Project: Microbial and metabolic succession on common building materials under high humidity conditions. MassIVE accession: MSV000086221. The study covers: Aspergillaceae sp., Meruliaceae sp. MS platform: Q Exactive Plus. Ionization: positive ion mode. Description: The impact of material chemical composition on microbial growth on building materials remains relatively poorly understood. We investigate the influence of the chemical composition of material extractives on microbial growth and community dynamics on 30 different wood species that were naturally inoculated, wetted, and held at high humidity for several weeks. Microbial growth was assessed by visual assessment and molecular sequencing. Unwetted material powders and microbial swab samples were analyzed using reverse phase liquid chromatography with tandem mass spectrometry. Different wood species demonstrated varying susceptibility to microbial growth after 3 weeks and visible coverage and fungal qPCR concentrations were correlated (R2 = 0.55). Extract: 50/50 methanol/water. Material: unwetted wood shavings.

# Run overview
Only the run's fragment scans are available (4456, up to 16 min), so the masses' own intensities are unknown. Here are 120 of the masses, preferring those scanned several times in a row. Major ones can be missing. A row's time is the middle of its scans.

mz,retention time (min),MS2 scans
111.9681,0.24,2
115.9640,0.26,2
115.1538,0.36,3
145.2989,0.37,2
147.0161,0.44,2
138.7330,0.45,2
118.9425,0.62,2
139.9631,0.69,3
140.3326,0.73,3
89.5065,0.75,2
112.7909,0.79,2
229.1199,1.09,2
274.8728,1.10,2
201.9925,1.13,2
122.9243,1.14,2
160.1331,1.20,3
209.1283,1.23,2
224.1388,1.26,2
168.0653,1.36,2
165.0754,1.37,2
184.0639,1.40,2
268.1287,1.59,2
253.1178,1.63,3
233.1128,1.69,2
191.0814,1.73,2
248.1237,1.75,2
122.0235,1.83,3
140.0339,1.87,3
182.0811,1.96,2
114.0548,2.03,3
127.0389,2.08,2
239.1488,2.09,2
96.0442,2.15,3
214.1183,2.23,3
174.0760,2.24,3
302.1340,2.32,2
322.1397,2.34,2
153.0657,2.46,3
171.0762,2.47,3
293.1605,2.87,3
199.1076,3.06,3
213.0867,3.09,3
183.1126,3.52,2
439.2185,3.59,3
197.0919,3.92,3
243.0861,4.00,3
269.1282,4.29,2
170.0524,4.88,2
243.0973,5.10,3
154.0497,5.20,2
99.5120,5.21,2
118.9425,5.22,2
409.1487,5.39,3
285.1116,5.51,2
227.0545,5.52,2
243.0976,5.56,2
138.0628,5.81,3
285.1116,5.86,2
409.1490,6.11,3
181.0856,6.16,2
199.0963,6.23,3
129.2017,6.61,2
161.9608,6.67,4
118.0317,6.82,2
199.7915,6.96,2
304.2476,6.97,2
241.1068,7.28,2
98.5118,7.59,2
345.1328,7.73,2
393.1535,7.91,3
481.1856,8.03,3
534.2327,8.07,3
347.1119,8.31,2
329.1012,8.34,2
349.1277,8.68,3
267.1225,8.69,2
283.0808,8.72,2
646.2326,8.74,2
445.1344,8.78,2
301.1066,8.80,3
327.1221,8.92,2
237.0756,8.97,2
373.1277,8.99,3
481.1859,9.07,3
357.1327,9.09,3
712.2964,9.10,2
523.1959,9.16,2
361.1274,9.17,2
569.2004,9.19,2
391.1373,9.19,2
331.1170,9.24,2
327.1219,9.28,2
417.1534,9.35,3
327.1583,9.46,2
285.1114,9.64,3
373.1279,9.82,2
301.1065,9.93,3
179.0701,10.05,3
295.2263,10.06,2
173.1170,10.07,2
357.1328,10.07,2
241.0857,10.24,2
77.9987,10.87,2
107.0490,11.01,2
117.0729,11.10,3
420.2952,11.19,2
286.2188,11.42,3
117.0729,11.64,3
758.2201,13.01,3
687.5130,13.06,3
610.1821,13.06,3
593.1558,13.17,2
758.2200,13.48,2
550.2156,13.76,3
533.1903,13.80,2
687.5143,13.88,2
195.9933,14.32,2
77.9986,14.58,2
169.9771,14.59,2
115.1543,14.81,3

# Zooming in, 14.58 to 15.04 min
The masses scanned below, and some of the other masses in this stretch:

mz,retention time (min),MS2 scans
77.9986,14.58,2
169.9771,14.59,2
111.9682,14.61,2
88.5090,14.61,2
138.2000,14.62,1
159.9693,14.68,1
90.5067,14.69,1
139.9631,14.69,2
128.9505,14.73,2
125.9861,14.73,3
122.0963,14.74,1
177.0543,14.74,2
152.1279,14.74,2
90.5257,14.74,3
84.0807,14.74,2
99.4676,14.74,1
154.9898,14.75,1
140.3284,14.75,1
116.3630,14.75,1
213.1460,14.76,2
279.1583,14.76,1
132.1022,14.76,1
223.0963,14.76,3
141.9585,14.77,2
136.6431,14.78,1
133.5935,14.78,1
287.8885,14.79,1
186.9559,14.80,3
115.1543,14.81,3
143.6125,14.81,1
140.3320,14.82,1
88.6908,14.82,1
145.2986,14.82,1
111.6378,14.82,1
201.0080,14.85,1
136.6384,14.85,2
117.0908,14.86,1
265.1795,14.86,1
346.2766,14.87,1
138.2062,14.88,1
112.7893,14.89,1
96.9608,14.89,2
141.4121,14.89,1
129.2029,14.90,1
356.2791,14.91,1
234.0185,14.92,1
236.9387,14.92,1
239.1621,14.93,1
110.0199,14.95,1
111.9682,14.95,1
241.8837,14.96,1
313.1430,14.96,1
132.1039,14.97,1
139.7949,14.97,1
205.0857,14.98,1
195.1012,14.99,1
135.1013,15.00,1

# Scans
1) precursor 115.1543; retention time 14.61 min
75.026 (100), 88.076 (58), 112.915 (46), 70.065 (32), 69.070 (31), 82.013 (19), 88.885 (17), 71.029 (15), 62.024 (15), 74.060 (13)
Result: No annotation.

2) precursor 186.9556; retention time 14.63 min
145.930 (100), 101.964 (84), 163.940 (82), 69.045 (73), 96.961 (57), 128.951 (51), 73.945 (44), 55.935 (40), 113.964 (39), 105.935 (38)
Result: Likely inorganic or metal-containing ion. Estimated probability 0.80.

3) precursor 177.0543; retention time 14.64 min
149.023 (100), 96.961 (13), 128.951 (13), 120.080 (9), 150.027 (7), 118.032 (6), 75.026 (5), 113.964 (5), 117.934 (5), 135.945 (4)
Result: Tentatively Monoethyl phthalate, CCOC(=O)c1ccccc1C(=O)O (C10H10O4, [M+H-H2O]+). Estimated probability 0.51.
Ranked candidates for C10H10O4 [M+H-H2O]+:
  0.51 Monoethyl phthalate, CCOC(=O)c1ccccc1C(=O)O
  0.49 none of these
Peaks:
  149.023 C8H5O3+ (loss of C2H4)

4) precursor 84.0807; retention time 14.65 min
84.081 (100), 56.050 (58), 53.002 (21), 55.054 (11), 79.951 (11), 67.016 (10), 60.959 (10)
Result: The ion is C5H10N+. This scan alone may not settle the call. Estimated probability 0.98.
Ranked candidates for C5H9N [M+H]+:
  0.14 Pentanenitrile, CCCCC#N
  0.04 2-Methylbutyronitrile, CCC(C)C#N
  0.03 1-methyl-1-azaspiro[2.2]pentane, CN1CC12CC2
  0.79 none of these
Peaks:
  55.054 C4H7+ (loss of CH3N)
  56.050 C3H6N+ (loss of C2H4)
  84.081 precursor

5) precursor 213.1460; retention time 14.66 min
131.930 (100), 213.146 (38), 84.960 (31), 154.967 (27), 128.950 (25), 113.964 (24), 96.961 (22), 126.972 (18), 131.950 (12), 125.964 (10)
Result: The ion is C10H22NaO3+. Another ion of the same compound would help confirm this. Some main peaks are unassigned, so the spectrum may be mixed.

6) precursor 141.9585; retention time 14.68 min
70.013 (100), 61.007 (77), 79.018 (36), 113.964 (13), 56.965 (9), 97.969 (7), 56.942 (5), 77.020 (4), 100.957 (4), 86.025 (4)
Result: Neutral losses: CO to 113.964.

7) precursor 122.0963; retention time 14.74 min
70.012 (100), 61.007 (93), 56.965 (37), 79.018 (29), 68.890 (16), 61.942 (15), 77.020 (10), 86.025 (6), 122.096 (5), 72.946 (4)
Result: Tentative composition C8H12N+. The call may need more than this one scan. Some main peaks are unassigned, so the spectrum may be mixed.

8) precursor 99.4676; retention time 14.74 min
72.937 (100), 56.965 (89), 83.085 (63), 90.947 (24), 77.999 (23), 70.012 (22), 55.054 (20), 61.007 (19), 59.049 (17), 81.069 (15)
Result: No annotation.

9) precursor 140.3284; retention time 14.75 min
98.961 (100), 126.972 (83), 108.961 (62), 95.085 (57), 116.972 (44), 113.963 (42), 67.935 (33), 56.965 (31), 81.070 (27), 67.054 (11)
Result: Not annotated.

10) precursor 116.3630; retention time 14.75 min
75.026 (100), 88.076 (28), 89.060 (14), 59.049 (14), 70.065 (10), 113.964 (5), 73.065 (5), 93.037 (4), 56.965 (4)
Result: No confident match or formula.

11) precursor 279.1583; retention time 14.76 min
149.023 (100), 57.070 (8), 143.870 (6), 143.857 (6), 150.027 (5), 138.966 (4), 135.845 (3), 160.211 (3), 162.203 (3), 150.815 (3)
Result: Ion C16H23O4+, likely [M+H]+ of C16H22O4; structure open. Estimated probability 0.82.
Ranked candidates for C16H22O4 [M+H]+:
  0.44 Dibutyl phthalate, CCCCOC(=O)c1ccccc1C(=O)OCCCC
  0.09 Diisobutyl phthalate, CC(C)COC(=O)c1ccccc1C(=O)OCC(C)C
  0.03 MEHP, CCCCC(CC)COC(=O)c1ccccc1C(=O)O
  0.03 Octyl hydrogen phthalate, CCCCCCCCOC(=O)c1ccccc1C(=O)O
  0.41 none of these
Peaks:
  57.070 C4H9+
  149.023 C8H5O3+

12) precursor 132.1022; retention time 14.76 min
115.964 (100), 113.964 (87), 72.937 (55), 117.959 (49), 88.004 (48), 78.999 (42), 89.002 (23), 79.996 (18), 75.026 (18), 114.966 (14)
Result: Tentative composition C6H14NO2+. The call may need more than this one scan. Some main peaks are unassigned, so the spectrum may be mixed.

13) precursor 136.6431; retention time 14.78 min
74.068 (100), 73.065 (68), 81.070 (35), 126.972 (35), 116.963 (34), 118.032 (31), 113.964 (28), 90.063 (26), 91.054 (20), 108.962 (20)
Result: No confident match or formula.

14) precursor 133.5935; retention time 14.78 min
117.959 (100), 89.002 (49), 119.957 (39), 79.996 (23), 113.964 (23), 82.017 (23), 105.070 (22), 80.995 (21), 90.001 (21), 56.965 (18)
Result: Unassigned.

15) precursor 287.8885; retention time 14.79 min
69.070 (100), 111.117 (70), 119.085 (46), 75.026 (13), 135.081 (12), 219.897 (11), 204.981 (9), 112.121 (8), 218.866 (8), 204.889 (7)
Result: By mass alone: 69.070 C5H9+.

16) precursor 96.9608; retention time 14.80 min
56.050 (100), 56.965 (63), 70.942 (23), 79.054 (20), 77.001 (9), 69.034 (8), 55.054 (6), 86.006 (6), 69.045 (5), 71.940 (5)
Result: Unassigned.

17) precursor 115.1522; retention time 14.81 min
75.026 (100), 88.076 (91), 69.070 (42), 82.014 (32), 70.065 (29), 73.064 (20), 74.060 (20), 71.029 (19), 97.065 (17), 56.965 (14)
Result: Not annotated.

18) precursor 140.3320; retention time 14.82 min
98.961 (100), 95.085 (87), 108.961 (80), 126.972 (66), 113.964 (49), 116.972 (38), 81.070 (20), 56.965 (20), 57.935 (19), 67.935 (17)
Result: No confident match or formula.

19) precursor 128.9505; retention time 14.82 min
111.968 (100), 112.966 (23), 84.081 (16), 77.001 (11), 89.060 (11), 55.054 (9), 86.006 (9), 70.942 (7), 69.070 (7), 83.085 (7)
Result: Unassigned.

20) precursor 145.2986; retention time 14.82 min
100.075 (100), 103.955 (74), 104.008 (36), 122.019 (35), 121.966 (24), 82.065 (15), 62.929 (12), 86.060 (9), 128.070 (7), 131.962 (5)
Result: No confident match or formula.

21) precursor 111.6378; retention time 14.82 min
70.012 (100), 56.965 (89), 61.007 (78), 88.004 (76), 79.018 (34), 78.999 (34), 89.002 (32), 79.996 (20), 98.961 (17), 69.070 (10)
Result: Unassigned.

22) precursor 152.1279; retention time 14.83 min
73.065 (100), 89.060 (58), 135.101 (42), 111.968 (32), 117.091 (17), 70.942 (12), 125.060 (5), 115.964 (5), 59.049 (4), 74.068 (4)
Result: [M+NH4]+ of C6H14O3; a weak lead is 2-(2-Ethoxyethoxy)ethanol, CCOCCOCCO or something close to it. Estimated probability 0.51. Class: Organooxygen compounds.
Ranked candidates for C6H14O3 [M+NH4]+:
  0.38 2-(2-Ethoxyethoxy)ethanol, CCOCCOCCO
  0.62 none of these
Peaks:
  59.049 C3H7O+
  73.065 C4H9O+
  89.060 C4H9O2+
  117.091 C6H13O2+ (loss of H2O + NH3)
  135.101 C6H15O3+ (loss of NH3)

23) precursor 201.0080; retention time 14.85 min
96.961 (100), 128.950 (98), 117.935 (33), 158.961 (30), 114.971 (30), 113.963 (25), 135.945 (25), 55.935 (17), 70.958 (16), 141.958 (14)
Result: Likely inorganic or metal-containing ion. Estimated probability 0.80.

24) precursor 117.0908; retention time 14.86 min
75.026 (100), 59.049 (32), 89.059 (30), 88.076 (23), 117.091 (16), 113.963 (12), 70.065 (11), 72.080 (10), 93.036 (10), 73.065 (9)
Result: Neutral losses: C2H4 to 89.059. By mass alone: 89.059 C4H9O2+, 88.076 C4H10NO+, 72.080 C4H10N+, 70.065 C4H8N+, 59.049 C3H7O+.

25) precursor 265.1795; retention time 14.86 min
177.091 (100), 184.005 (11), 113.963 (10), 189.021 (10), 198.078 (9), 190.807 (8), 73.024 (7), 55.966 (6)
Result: Tentative composition C16H25O3+. Estimated probability 0.68.
Peaks:
  177.091 C11H13O2+ (loss of C5H12O)

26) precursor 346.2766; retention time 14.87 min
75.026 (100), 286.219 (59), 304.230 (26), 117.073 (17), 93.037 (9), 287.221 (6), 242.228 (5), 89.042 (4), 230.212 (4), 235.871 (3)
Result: Ranked ion formulas (unconfirmed): C19H40NO2S+ 0.64. If right, neutral C19H39NO2S, [M+H]+. Assuming C19H40NO2S+: assigned product ions: 304.230 C16H34NO2S+, 286.219 C16H32NOS+, 230.212 C13H28NO2+, 117.073 C6H13S+, 93.037 C3H9OS+, 89.042 C4H9S+, 75.026 C3H7S+. Neutral losses: C3H6 to 304.230.

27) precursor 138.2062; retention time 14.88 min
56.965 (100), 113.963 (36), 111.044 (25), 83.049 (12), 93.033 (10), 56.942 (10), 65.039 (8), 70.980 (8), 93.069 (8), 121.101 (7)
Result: Not annotated.

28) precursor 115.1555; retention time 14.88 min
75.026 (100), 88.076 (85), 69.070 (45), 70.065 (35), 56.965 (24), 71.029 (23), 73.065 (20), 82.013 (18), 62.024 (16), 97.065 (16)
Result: No confident match or formula.

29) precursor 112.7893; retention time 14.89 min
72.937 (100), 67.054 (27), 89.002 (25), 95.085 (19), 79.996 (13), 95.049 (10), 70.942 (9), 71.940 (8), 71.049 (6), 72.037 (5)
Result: Unassigned.

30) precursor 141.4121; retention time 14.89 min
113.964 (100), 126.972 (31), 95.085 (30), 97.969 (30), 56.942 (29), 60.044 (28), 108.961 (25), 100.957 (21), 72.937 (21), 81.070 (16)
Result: No confident match or formula.

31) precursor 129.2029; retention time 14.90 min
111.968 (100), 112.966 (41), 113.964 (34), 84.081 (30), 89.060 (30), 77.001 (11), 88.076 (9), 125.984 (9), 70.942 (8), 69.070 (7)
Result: No confident match or formula.

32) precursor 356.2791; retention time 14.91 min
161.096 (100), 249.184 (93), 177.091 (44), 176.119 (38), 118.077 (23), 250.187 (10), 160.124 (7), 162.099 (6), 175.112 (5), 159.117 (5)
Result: Tentatively 1,4-bis(2-tert-butylperoxypropan-2-yl)benzene, CC(C)(C)OOC(C)(C)c1ccc(C(C)(C)OOC(C)(C)C)cc1 (C20H34O4, [M+NH4]+). Estimated probability 0.57.
Ranked candidates for C20H34O4 [M+NH4]+:
  0.57 1,4-bis(2-tert-butylperoxypropan-2-yl)benzene, CC(C)(C)OOC(C)(C)c1ccc(C(C)(C)OOC(C)(C)C)cc1
  0.43 none of these
Peaks:
  118.077 C9H10+•
  159.117 C12H15+
  161.096 C11H13O+
  175.112 C12H15O+
  176.119 C12H16O+•
  177.091 C11H13O2+

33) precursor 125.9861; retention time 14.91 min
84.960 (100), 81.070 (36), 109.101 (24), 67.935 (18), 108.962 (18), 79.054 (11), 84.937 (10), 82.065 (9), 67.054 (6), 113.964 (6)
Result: Unknown.

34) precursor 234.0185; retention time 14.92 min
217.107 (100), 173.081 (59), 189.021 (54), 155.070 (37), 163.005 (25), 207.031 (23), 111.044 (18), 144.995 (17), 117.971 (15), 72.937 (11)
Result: Reads as iron adduct ion (FeC7H14O5+). This scan alone may not settle the call. Estimated probability 0.83.

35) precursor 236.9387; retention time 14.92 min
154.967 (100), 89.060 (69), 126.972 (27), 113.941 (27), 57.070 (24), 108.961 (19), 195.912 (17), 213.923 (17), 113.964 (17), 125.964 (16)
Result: Likely inorganic or metal-containing ion. Estimated probability 0.80.

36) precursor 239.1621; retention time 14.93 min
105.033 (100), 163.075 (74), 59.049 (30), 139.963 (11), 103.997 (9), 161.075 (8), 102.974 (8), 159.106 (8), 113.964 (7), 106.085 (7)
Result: By mass alone: 59.049 C3H7O+.

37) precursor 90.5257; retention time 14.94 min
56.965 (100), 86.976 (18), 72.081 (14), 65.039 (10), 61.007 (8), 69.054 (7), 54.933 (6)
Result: No annotation.

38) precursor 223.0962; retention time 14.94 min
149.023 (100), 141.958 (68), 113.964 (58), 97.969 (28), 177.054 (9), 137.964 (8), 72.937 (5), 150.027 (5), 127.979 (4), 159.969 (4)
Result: Likely Diethyl phthalate, CCOC(=O)c1ccccc1C(=O)OCC or a close isomer (C12H14O4, [M+H]+). Some main peaks are unassigned, so the spectrum may be mixed.

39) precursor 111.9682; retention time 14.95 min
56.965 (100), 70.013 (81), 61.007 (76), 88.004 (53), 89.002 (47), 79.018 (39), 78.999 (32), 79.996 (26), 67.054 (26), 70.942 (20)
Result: Unassigned.

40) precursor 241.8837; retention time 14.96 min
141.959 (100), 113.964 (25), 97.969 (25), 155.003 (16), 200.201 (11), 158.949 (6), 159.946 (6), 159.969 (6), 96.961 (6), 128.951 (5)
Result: Likely inorganic or metal-containing ion. Estimated probability 0.80.

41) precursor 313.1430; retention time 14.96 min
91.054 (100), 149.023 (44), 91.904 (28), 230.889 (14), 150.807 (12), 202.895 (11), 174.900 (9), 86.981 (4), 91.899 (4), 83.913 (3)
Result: Likely Benzyl butyl phthalate, CCCCOC(=O)c1ccccc1C(=O)OCc1ccccc1 or a close isomer (C19H20O4, [M+H]+). Estimated probability 0.88. Class: Benzene and substituted derivatives. This scan alone may not settle the call.
Peaks:
  91.054 C7H7+
  149.023 C8H5O3+

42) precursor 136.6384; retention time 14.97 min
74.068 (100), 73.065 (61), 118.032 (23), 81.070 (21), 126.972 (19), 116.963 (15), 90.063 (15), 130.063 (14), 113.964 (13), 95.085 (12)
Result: Not annotated.

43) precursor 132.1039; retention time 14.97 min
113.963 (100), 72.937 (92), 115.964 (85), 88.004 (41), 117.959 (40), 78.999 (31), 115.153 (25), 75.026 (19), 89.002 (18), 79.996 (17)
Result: Not annotated.

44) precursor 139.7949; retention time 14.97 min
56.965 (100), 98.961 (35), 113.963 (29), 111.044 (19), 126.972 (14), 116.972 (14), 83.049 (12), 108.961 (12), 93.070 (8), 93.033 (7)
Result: Unknown.

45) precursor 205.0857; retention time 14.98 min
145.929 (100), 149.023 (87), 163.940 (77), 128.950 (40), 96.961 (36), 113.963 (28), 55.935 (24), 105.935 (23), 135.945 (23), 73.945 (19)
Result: Tentative composition C12H13O3+. Some main peaks are unassigned, so the spectrum may be mixed.

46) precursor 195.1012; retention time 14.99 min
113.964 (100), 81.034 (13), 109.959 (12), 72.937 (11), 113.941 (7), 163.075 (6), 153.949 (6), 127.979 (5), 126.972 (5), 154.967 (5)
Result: Ion C11H15O3+, likely [M+H]+ of C11H14O3; structure open. Some main peaks are unassigned, so the spectrum may be mixed.

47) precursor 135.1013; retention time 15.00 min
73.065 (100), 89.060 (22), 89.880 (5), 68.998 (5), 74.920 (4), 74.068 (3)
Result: [M+H]+ of C6H14O3, probably 2-(2-Ethoxyethoxy)ethanol, CCOCCOCCO. Estimated probability 0.79.
Ranked candidates for C6H14O3 [M+H]+:
  0.79 2-(2-Ethoxyethoxy)ethanol, CCOCCOCCO
  0.21 none of these
Peaks:
  73.065 C4H9O+ (*CCOCC)
  89.060 C4H9O2+ (loss of C2H6O)

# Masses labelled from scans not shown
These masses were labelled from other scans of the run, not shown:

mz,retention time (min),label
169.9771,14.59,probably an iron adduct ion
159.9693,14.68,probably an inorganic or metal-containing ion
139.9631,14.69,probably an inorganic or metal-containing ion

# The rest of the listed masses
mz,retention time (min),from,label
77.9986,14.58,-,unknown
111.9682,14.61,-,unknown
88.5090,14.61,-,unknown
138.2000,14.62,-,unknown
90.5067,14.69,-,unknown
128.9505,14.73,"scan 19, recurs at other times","unknown (perhaps background, or a peak's tail)"
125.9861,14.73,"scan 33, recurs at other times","unknown (perhaps background, or a peak's tail)"
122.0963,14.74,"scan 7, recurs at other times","tentatively C8H12N+ (the spectrum may be mixed) (perhaps background, or a peak's tail)"
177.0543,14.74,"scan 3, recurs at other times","tentatively Monoethyl phthalate, C10H10O4 [M+H-H2O]+, usually a lab contaminant (perhaps background, or a peak's tail)"
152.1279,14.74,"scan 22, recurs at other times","tentatively 2-(2-Ethoxyethoxy)ethanol or an isomer, C6H14O3 [M+NH4]+, usually a lab contaminant (perhaps background, or a peak's tail)"
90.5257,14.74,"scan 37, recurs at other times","unknown (perhaps background, or a peak's tail)"
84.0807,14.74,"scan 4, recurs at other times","probably C5H10N+ (perhaps background, or a peak's tail)"
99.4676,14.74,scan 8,unknown
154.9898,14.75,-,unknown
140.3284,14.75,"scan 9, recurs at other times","unknown (perhaps background, or a peak's tail)"
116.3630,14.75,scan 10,unknown
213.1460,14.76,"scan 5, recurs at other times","probably C10H22NaO3+ (the spectrum may be mixed) (perhaps background, or a peak's tail)"
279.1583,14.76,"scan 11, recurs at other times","probably C16H22O4 [M+H]+ (perhaps background, or a peak's tail)"
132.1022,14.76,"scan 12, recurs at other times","tentatively C6H14NO2+ (the spectrum may be mixed) (perhaps background, or a peak's tail)"
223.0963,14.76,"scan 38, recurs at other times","likely Diethyl phthalate or an isomer, C12H14O4 [M+H]+ (the spectrum may be mixed), usually a lab contaminant (perhaps background, or a peak's tail)"
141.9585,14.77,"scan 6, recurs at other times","unknown (perhaps background, or a peak's tail)"
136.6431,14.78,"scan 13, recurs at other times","unknown (perhaps background, or a peak's tail)"
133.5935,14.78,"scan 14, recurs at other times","unknown (perhaps background, or a peak's tail)"
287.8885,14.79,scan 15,unknown
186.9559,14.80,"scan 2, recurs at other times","probably an inorganic or metal-containing ion (perhaps background, or a peak's tail)"
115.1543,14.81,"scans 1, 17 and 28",unknown
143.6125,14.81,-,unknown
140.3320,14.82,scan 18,unknown
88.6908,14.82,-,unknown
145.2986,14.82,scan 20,unknown
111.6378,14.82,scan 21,unknown
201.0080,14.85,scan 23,probably an inorganic or metal-containing ion
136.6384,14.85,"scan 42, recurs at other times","unknown (perhaps background, or a peak's tail)"
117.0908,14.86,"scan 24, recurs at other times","unknown (perhaps background, or a peak's tail)"
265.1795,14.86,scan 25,tentatively C16H25O3+
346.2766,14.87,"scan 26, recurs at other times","unknown (perhaps background, or a peak's tail)"
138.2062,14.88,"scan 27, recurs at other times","unknown (perhaps background, or a peak's tail)"
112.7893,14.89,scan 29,unknown
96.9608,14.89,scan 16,unknown
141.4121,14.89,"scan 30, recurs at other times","unknown (perhaps background, or a peak's tail)"
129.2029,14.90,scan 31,unknown
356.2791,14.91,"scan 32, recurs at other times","tentatively 1,4-bis(2-tert-butylperoxypropan-2-yl)benzene, C20H34O4 [M+NH4]+, usually a lab contaminant (perhaps background, or a peak's tail)"
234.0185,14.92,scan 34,probably an iron adduct ion
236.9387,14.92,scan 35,probably an inorganic or metal-containing ion
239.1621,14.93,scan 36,unknown
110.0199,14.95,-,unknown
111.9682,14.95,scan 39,unknown
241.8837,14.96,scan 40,probably an inorganic or metal-containing ion
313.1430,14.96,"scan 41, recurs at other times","likely Benzyl butyl phthalate or an isomer, C19H20O4 [M+H]+, usually a lab contaminant (perhaps background, or a peak's tail)"
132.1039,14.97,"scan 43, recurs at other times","unknown (perhaps background, or a peak's tail)"
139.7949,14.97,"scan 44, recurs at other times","unknown (perhaps background, or a peak's tail)"
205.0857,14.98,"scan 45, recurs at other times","tentatively C12H13O3+ (the spectrum may be mixed) (perhaps background, or a peak's tail)"
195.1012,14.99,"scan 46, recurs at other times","probably C11H14O3 [M+H]+ (the spectrum may be mixed) (perhaps background, or a peak's tail)"
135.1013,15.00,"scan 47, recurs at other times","likely 2-(2-Ethoxyethoxy)ethanol, C6H14O3 [M+H]+, usually a lab contaminant (perhaps background, or a peak's tail)"